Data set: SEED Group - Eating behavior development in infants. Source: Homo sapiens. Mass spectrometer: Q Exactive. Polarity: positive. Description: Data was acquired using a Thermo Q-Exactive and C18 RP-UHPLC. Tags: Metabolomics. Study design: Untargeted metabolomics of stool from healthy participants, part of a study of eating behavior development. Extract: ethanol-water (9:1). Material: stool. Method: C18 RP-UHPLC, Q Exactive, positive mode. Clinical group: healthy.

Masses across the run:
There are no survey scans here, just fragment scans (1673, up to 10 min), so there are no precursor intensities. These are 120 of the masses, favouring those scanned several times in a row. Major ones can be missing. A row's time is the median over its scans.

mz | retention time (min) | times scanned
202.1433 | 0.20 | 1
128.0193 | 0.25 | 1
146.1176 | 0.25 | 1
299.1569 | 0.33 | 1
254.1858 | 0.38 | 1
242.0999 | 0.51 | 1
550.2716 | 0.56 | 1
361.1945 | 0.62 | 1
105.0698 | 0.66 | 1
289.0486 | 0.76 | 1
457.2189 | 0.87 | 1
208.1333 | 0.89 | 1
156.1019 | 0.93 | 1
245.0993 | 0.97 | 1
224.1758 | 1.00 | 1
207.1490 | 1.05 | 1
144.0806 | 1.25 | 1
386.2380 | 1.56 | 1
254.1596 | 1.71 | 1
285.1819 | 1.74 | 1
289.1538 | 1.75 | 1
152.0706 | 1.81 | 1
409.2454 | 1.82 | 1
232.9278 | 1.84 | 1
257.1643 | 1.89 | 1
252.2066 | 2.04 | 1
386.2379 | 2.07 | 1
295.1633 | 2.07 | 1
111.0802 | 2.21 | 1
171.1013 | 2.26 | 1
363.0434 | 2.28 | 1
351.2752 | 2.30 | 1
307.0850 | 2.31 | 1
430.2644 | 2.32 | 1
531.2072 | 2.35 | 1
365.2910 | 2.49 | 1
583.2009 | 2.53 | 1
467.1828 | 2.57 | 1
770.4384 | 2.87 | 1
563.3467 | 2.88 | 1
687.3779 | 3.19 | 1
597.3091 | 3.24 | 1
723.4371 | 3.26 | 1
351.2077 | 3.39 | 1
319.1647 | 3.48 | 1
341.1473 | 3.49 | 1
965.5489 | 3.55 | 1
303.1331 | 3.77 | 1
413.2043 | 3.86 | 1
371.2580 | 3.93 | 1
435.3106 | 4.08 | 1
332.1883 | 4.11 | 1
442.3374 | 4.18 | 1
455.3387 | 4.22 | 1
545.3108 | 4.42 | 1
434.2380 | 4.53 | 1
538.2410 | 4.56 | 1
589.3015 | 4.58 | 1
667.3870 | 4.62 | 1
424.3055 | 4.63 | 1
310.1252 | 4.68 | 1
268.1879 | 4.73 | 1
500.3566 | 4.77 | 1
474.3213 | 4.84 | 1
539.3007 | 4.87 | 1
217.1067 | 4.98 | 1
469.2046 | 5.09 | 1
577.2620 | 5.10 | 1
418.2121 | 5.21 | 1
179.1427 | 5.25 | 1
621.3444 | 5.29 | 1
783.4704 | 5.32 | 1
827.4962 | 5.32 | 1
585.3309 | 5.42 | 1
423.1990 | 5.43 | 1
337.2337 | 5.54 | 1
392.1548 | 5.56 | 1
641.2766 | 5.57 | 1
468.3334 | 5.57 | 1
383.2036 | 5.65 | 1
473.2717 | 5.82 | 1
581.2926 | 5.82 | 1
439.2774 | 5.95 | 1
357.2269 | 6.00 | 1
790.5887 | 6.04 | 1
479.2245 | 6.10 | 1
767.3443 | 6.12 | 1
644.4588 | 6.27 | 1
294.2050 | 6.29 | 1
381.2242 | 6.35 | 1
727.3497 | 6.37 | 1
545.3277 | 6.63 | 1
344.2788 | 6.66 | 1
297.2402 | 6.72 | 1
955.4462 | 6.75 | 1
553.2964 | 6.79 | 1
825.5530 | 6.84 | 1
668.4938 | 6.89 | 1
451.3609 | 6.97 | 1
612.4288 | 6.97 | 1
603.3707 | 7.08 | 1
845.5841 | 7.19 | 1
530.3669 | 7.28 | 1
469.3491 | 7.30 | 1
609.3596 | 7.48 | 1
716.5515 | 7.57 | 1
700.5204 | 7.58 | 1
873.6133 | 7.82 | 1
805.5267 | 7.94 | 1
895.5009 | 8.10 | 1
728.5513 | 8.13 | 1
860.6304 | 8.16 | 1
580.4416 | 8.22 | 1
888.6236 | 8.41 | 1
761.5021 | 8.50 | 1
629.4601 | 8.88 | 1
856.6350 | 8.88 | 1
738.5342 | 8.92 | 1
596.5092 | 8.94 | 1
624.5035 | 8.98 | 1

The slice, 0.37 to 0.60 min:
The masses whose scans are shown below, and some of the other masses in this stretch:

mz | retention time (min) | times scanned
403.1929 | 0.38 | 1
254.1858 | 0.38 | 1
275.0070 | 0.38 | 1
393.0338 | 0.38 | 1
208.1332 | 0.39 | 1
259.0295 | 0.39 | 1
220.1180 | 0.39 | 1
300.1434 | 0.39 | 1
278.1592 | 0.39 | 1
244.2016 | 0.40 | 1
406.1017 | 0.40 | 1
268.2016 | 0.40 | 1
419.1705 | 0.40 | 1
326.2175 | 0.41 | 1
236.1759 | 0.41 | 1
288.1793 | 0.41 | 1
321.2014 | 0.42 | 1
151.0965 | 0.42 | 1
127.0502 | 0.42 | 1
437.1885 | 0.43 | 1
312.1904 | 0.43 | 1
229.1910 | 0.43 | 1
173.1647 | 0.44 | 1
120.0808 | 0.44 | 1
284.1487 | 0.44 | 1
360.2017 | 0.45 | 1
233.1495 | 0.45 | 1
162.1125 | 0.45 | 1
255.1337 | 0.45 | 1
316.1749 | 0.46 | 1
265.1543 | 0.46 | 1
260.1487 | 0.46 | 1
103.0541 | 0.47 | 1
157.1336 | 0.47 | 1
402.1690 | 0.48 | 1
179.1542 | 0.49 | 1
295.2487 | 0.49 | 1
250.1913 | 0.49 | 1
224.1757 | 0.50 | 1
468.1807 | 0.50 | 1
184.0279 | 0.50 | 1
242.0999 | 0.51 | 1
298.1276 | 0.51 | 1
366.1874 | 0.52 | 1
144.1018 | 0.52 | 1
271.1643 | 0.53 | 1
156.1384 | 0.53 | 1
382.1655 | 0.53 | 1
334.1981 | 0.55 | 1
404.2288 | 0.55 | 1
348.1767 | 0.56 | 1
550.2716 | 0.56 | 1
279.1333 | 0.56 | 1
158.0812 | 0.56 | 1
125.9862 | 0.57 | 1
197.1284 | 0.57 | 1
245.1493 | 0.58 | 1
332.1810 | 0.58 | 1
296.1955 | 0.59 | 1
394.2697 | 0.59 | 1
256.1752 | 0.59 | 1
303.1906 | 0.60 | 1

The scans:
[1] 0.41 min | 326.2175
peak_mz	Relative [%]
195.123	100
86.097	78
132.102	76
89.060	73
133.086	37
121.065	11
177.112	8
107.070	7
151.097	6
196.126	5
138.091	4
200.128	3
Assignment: Best ion formula, uncertain: C14H32NO7+. Another ion of the same compound would help confirm this.
Peak formulas, by exact mass:
  195.123 = C8H19O5+ (loss of C6H13NO2)
  177.112 = C8H17O4+ (loss of C6H15NO3)
  151.097 = C6H15O4+ (loss of C8H17NO3)
  132.102 = C6H14NO2+ (loss of C8H18O5)
  121.065 = C8H9O+
  107.070 = C4H11O3+
  89.060 = C4H9O2+
  86.097 = C5H12N+

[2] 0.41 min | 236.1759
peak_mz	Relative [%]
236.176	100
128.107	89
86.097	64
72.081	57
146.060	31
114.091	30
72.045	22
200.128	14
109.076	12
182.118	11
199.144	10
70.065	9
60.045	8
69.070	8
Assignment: Candidate ion formulas, none certain: C13H22N3O+, score 0.35. Fragments with one fitting formula: 128.107 C7H14NO+, 114.091 C6H12NO+, 109.076 C6H9N2+, 86.097 C5H12N+, 72.081 C4H10N+, 72.045 C3H6NO+, 70.065 C4H8N+, 69.070 C5H9+, 60.045 C2H6NO+. Possible markers: 86.097 (leucine or isoleucine immonium).

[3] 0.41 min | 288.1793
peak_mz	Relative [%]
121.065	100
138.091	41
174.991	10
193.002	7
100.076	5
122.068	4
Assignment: Candidate ion formulas, none certain: C14H26NO5+, score 0.16. Fragments with one fitting formula: 138.091 C8H12NO+.

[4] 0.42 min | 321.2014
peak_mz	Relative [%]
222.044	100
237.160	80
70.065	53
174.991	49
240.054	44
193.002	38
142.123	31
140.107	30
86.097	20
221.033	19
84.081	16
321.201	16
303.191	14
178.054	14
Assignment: Ion formula C14H29N2O6+; adduct and structure open. This scan alone may not settle the call.

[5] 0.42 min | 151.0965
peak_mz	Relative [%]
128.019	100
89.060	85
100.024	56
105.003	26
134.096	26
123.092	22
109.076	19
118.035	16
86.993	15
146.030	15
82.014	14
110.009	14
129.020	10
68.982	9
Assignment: Ion formula C6H15O4+; adduct and structure open.

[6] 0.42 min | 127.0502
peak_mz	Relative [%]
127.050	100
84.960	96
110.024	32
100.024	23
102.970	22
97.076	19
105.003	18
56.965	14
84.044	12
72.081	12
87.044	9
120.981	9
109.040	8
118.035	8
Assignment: [M+H]+ of C5H6N2O2, probably Thymine, Cc1cnc(O)nc1O. Some main peaks are unassigned, so the spectrum may be mixed.

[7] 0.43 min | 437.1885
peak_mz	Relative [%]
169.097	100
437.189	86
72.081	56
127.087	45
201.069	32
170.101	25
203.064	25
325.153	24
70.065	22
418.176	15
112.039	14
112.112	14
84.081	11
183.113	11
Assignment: Candidate ion formulas, none certain: C19H30N2NaO8+, score 0.15. Fragments with one fitting formula: 169.097 C8H13N2O2+, 127.087 C6H11N2O+, 112.112 C7H14N+, 112.039 C5H6NO2+, 84.081 C5H10N+, 72.081 C4H10N+, 70.065 C4H8N+. Possible markers: 70.065 (proline immonium).

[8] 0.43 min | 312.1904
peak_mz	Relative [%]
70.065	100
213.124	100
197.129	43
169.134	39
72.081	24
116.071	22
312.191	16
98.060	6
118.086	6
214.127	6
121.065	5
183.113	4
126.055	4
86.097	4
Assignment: [M+H]+ of Val-pro-pro (C15H25N3O4); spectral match. CC(C)C(N)C(=O)N1CCCC1C(=O)N1CCCC1C(=O)O. Class: Polypeptides.
Peak formulas, by exact mass:
  312.191 = C15H26N3O4+ (precursor)
  213.124 = C10H17N2O3+ from *N1CCCC1C(=O)N1CCCC1C(=O)O
  197.129 = C10H17N2O2+ from *C(=O)C1CCCN1C(=O)C(N)C(C)C
  169.134 = C9H17N2O+ from *C1CCCN1C(=O)C(N)C(C)C
  116.071 = C5H10NO2+ from *N1CCCC1C(=O)O
  72.081 = C4H10N+ valine immonium
  70.065 = C4H8N+ pyrrolinium (proline/pyrrolidine immonium)

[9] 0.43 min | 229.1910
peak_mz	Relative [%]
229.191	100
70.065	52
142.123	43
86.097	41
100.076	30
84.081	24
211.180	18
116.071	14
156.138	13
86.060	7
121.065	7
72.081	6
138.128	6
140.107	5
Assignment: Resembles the [M+H]+ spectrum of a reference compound (CCCC(=O)NCCCCCNC(C)=O, m/z 215.1754); the precursor differs by +CH2. So [M+H]+ of C12H24N2O2. The link is tentative.
Peak formulas, by exact mass:
  229.191 = C12H25N2O2+ (precursor)
  211.180 = C12H23N2O+ (loss of H2O)
  156.138 = C9H18NO+ (loss of C3H7NO)
  142.123 = C8H16NO+ (loss of C4H9NO)
  140.107 = C8H14NO+ (loss of C4H11NO)
  138.128 = C9H16N+ (loss of C3H9NO2)
  116.071 = C5H10NO2+ (loss of C7H15N)
  86.097 = C5H12N+ (loss of C7H13NO2)
  86.060 = C4H8NO+ (loss of C8H17NO)
  84.081 = C5H10N+ (loss of C7H15NO2)
  72.081 = C4H10N+ (loss of C8H15NO2)
  70.065 = C4H8N+ (loss of C8H17NO2)

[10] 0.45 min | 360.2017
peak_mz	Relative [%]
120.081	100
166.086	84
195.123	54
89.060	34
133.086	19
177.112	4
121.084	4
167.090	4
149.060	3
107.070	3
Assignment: Candidate ion formulas, none certain: C17H30NO7+, score 0.84. Assuming C17H30NO7+: fragment formulas: 195.123 C8H19O5+, 166.086 C9H12NO2+, 89.060 C4H9O2+.

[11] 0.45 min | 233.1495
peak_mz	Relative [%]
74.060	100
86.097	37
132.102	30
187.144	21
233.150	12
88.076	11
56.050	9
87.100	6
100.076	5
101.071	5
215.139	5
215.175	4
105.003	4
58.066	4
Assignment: C10H21N2O4+; most likely C10H20N2O4 as [M+H]+. No structure assigned. Likely class: Carboxylic acids and derivatives.
Peak formulas, by exact mass:
  233.150 = C10H21N2O4+ (precursor)
  215.139 = C10H19N2O3+ (loss of H2O)
  187.144 = C9H19N2O2+ (loss of CH2O2)
  132.102 = C6H14NO2+ (loss of C4H7NO2)
  101.071 = C4H9N2O+ (loss of C6H12O3)
  100.076 = C5H10NO+ (loss of C5H11NO3)
  88.076 = C4H10NO+ (loss of C6H11NO3)
  86.097 = C5H12N+ (loss of C5H9NO4)
  74.060 = C3H8NO+ (loss of C7H13NO3)
  56.050 = C3H6N+ (loss of C7H15NO4)

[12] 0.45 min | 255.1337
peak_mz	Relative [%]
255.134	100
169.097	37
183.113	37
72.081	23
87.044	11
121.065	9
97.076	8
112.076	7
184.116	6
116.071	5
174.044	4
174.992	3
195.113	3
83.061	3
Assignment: C12H19N2O4+; most likely C12H18N2O4 as [M+H]+. No structure assigned. This scan alone may not settle the call.
Peak formulas, by exact mass:
  255.134 = C12H19N2O4+ (precursor)
  195.113 = C10H15N2O2+ (loss of C2H4O2)
  183.113 = C9H15N2O2+ (loss of C3H4O2)
  169.097 = C8H13N2O2+ (loss of C4H6O2)
  121.065 = C8H9O+ (loss of C4H10N2O3)
  116.071 = C5H10NO2+ (loss of C7H9NO2)
  112.076 = C6H10NO+ (loss of C6H9NO3)
  97.076 = C5H9N2+ (loss of C7H10O4)
  87.044 = C4H7O2+ (loss of C8H12N2O2)
  83.061 = C4H7N2+ (loss of C8H12O4)
  72.081 = C4H10N+ (loss of C8H9NO4)

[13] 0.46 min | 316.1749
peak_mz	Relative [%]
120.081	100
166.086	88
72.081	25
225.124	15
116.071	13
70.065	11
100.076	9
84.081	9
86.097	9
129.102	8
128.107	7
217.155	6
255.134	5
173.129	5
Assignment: Fragments with one fitting formula: 173.129 C8H17N2O2+, 129.102 C6H13N2O+, 128.107 C7H14NO+, 120.081 C8H10N+, 116.071 C5H10NO2+, 100.076 C5H10NO+, 86.097 C5H12N+, 84.081 C5H10N+, 72.081 C4H10N+, 70.065 C4H8N+. Possible markers: 120.081 (phenylalanine immonium).

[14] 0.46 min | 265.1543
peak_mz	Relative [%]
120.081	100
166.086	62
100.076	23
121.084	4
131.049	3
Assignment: [M+H]+ of C14H20N2O3; a weak lead is 2-(5-aminopentanoylamino)-3-phenylpropanoic acid, NCCCCC(=O)NC(Cc1ccccc1)C(=O)O or something close to it. Likely class: Carboxylic acids and derivatives.
Peak formulas, by exact mass:
  166.086 = C9H12NO2+ (loss of C5H9NO)
  120.081 = C8H10N+ (loss of C6H11NO3)
  100.076 = C5H10NO+ (loss of C9H11NO2)
Possible structures for C14H20N2O3 [M+H]+ (probability):
  0.24 2-(5-aminopentanoylamino)-3-phenylpropanoic acid, NCCCCC(=O)NC(Cc1ccccc1)C(=O)O
  0.11 2-(4-aminopentanoylamino)-3-phenylpropanoic acid, CC(N)CCC(=O)NC(Cc1ccccc1)C(=O)O
  0.04 2-[(4-amino-2-methylbutanoyl)amino]-3-phenylpropanoic acid, CC(CCN)C(=O)NC(Cc1ccccc1)C(=O)O
  0.61 other

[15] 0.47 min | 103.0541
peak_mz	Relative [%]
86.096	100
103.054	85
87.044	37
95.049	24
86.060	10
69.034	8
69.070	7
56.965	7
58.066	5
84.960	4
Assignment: No annotation.

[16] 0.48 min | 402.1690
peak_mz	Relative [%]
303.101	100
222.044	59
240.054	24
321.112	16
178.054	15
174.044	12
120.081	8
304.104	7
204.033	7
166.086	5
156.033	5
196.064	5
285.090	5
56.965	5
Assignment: Fragments with one fitting formula: 120.081 C8H10N+.

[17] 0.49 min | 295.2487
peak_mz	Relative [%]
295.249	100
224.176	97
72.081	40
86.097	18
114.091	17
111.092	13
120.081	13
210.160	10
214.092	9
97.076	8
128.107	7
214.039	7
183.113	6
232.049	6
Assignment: Candidate ion formulas, none certain: C16H31N4O+, score 0.22. Fragments with one fitting formula: 128.107 C7H14NO+, 120.081 C8H10N+, 114.091 C6H12NO+, 111.092 C6H11N2+, 97.076 C5H9N2+, 86.097 C5H12N+, 72.081 C4H10N+. Possible markers: 86.097 (leucine or isoleucine immonium).

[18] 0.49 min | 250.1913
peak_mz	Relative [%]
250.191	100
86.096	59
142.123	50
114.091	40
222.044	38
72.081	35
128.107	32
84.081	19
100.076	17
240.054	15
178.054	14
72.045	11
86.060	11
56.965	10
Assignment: Best ion formula, uncertain: C14H24N3O+. Another ion of the same compound would help confirm this.
Peak formulas, by exact mass:
  250.191 = C14H24N3O+ (precursor)
  142.123 = C8H16NO+ (loss of C6H8N2)
  128.107 = C7H14NO+ (loss of C7H10N2)
  114.091 = C6H12NO+ (loss of C8H12N2)
  100.076 = C5H10NO+ (loss of C9H14N2)
  86.096 = C5H12N+ (loss of C9H12N2O)
  86.060 = C4H8NO+ (loss of C10H16N2)
  84.081 = C5H10N+ (loss of C9H14N2O)
  72.081 = C4H10N+ (loss of C10H14N2O)
  72.045 = C3H6NO+ (loss of C11H18N2)

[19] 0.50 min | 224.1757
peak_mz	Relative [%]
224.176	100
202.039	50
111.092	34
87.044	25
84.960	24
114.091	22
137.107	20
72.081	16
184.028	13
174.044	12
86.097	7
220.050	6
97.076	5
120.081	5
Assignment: Ion formula C12H22N3O+; adduct and structure open. This scan alone may not settle the call.

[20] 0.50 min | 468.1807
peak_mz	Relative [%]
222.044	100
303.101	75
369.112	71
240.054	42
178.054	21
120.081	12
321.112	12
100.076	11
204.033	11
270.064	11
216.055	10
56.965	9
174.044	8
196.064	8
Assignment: Fragments with one fitting formula: 120.081 C8H10N+, 100.076 C5H10NO+.

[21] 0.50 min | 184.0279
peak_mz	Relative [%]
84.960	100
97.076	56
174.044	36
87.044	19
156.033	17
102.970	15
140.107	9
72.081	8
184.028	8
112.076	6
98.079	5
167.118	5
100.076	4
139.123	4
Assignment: Likely inorganic or metal-containing ion. This scan alone may not settle the call.

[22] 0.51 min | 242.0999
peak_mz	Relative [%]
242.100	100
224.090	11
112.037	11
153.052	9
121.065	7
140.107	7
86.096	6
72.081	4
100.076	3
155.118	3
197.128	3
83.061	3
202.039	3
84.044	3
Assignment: [M+Na]+ of C9H17NO5, probably pantothenic acid, CC(C)(CO)C(O)C(=O)NCCC(=O)O.
Peak formulas, by exact mass:
  242.100 = C9H17NNaO5+ (precursor)
  224.090 = C9H15NNaO4+ (loss of H2O)
  153.052 = C6H10NaO3+ (loss of C3H7NO2)
  140.107 = C8H14NO+ (loss of CH3NaO4)
  121.065 = C8H9O+
  112.037 = C3H7NNaO2+ (loss of C6H10O3)
  100.076 = C5H10NO+ (loss of C4H7NaO4)
  86.096 = C5H12N+ (loss of C4H5NaO5)
  84.044 = C4H6NO+ (loss of C5H11NaO4)
  72.081 = C4H10N+ (loss of C5H7NaO5)
Possible structures for C9H17NO5 [M+Na]+ (probability):
  0.78 pantothenic acid, CC(C)(CO)C(O)C(=O)NCCC(=O)O
  0.07 2-[(2,4-dihydroxy-3,3-dimethylbutanoyl)amino]propanoic acid, CC(NC(=O)C(O)C(C)(C)CO)C(=O)O
  0.15 other

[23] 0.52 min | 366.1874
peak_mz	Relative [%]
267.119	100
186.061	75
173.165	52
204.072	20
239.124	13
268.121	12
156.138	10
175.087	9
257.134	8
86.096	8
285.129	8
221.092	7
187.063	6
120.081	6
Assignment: Fragments with one fitting formula: 173.165 C9H21N2O+, 156.138 C9H18NO+, 120.081 C8H10N+, 86.096 C5H12N+.

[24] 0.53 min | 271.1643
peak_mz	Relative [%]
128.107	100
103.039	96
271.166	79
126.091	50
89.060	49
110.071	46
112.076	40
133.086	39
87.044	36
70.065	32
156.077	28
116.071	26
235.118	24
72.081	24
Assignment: Best ion formula, uncertain: C13H23N2O4+.
Peak formulas, by exact mass:
  271.166 = C13H23N2O4+ (precursor)
  128.107 = C7H14NO+ (loss of C6H9NO3)
  126.091 = C7H12NO+ (loss of C6H11NO3)
  116.071 = C5H10NO2+ (loss of C8H13NO2)
  112.076 = C6H10NO+ (loss of C7H13NO3)
  103.039 = C4H7O3+ (loss of C9H16N2O)
  89.060 = C4H9O2+ (loss of C9H14N2O2)
  87.044 = C4H7O2+ (loss of C9H16N2O2)
  72.081 = C4H10N+ (loss of C9H13NO4)
  70.065 = C4H8N+

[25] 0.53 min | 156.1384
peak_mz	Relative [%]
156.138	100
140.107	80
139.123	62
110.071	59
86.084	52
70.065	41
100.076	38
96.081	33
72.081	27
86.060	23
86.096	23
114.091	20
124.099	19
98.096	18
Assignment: C9H18NO+; most likely C9H17NO as [M+H]+. No structure assigned.
Peak formulas, by exact mass:
  156.138 = C9H18NO+ (precursor)
  140.107 = C8H14NO+ (loss of CH4)
  114.091 = C6H12NO+ (loss of C3H6)
  100.076 = C5H10NO+ (loss of C4H8)
  98.096 = C6H12N+ (loss of C3H6O)
  96.081 = C6H10N+ (loss of C3H8O)
  86.096 = C5H12N+ (loss of C4H6O)
  86.060 = C4H8NO+ (loss of C5H10)
  72.081 = C4H10N+ (loss of C5H8O)
  70.065 = C4H8N+ (loss of C5H10O)

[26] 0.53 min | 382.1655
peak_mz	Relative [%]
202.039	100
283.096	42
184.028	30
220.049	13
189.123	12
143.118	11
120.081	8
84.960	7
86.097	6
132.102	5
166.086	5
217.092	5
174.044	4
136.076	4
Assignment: Fragments with one fitting formula: 143.118 C7H15N2O+, 132.102 C6H14NO2+, 120.081 C8H10N+, 86.097 C5H12N+.

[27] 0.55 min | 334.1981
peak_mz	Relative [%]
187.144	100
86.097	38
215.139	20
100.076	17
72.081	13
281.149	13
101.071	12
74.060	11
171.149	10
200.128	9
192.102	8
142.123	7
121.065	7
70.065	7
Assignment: [M+H]+ of C14H27N3O6; a weak lead is Leu-Thr-Thr, CC(C)CC(N)C(=O)NC(C(=O)NC(C(=O)O)C(C)O)C(C)O or something close to it.
Peak formulas, by exact mass:
  281.149 = C14H21N2O4+ (loss of 2 H2O + NH3)
  215.139 = C10H19N2O3+ (loss of C4H9NO3)
  200.128 = C10H18NO3+ (loss of C4H10N2O3)
  192.102 = C11H14NO2+
  187.144 = C9H19N2O2+ (loss of C5H9NO4)
  171.149 = C9H19N2O+ (loss of C5H9NO5)
  142.123 = C8H16NO+ (loss of C6H12N2O5)
  121.065 = C8H9O+
  101.071 = C4H9N2O+
  100.076 = C5H10NO+
  86.097 = C5H12N+
  74.060 = C3H8NO+
  72.081 = C4H10N+
  70.065 = C4H8N+
Possible structures for C14H27N3O6 [M+H]+ (probability):
  0.28 Leu-Thr-Thr, CC(C)CC(N)C(=O)NC(C(=O)NC(C(=O)O)C(C)O)C(C)O
  0.08 Ile-Thr-Thr, CCC(C)C(N)C(=O)NC(C(=O)NC(C(=O)O)C(C)O)C(C)O
  0.64 other

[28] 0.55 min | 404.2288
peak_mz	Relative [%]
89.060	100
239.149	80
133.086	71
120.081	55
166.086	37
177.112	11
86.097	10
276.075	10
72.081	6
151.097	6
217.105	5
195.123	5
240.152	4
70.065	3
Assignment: Candidate ion formulas, none certain: C19H34NO8+, score 0.21. Fragments with one fitting formula: 120.081 C8H10N+, 89.060 C4H9O2+, 86.097 C5H12N+, 72.081 C4H10N+. Possible markers: 120.081 (phenylalanine immonium), 89.060 (polyethylene glycol unit).

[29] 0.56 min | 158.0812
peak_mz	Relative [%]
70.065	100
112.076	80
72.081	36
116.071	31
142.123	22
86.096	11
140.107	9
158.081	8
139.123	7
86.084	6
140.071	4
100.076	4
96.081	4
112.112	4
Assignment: C7H12NO3+; most likely C7H11NO3 as [M+H]+. No structure assigned. This scan alone may not settle the call.
Peak formulas, by exact mass:
  158.081 = C7H12NO3+ (precursor)
  140.071 = C7H10NO2+ (loss of H2O)
  116.071 = C5H10NO2+ (loss of C2H2O)
  112.076 = C6H10NO+ (loss of CH2O2)
  86.096 = C5H12N+ (loss of C2O3)
  72.081 = C4H10N+ (loss of C3H2O3)
  70.065 = C4H8N+ (loss of C3H4O3)

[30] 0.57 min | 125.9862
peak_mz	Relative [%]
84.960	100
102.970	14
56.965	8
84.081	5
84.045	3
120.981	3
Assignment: Likely calcium adduct ion: CaC3H4NO2+.

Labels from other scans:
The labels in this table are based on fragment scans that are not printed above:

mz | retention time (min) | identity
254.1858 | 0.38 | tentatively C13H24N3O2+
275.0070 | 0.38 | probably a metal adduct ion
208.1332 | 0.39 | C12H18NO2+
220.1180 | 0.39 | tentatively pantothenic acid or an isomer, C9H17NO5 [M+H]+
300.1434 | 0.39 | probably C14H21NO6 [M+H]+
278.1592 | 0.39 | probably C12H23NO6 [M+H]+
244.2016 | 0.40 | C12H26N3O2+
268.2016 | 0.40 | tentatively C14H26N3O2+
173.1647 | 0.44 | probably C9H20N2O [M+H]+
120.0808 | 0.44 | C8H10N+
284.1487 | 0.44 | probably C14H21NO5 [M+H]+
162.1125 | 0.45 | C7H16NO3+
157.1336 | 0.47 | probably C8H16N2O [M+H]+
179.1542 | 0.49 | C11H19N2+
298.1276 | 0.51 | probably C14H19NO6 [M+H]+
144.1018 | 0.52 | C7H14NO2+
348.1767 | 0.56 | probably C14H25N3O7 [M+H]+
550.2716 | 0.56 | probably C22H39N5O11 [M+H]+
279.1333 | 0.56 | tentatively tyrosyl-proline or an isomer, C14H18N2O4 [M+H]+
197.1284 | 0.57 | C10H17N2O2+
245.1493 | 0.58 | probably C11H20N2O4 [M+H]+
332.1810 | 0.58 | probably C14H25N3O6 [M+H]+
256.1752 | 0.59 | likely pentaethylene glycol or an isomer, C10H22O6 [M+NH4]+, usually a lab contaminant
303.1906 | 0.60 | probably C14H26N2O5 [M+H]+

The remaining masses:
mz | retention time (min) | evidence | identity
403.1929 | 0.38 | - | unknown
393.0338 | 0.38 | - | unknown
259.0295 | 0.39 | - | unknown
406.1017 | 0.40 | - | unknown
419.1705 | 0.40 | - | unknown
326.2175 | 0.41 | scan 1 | tentatively C14H32NO7+
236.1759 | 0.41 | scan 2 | unknown
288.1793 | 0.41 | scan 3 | unknown
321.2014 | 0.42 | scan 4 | probably C14H29N2O6+
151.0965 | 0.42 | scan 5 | probably C6H15O4+
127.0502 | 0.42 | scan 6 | likely Thymine, C5H6N2O2 [M+H]+ (the spectrum may be mixed)
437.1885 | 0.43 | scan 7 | unknown
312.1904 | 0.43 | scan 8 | putatively Val-pro-pro, C15H25N3O4 [M+H]+
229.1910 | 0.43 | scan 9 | probably C12H24N2O2 [M+H]+
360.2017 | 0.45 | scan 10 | unknown
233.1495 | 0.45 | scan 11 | probably C10H20N2O4 [M+H]+
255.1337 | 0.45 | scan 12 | probably C12H18N2O4 [M+H]+
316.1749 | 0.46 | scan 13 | unknown
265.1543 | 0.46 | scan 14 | tentatively 2-(5-aminopentanoylamino)-3-phenylpropanoic acid or an isomer, C14H20N2O3 [M+H]+
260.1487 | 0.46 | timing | probably [M+H-H2O]+ of the molecule that gives 278.1592 (C12H23NO6)
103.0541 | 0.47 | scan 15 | unknown
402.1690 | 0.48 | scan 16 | unknown
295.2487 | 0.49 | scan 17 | unknown
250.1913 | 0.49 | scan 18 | tentatively C14H24N3O+
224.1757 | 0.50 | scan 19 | probably C12H22N3O+
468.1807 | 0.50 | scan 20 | unknown
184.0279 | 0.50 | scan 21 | probably an inorganic or metal-containing ion
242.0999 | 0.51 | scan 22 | likely pantothenic acid, C9H17NO5 [M+Na]+
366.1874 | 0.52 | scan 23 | unknown
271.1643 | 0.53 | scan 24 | tentatively C13H23N2O4+
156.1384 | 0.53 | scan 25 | probably C9H17NO [M+H]+
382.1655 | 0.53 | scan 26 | unknown
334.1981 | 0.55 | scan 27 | tentatively Leu-Thr-Thr or an isomer, C14H27N3O6 [M+H]+
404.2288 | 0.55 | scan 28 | unknown
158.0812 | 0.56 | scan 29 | probably C7H11NO3 [M+H]+
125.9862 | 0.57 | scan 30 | probably a calcium adduct ion
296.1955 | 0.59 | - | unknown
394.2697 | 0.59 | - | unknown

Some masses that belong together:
- At 0.39 min, 2 masses probably come from one molecule, C12H23NO6: 278.1592 [M+H]+ and 260.1487 [M+H-H2O]+.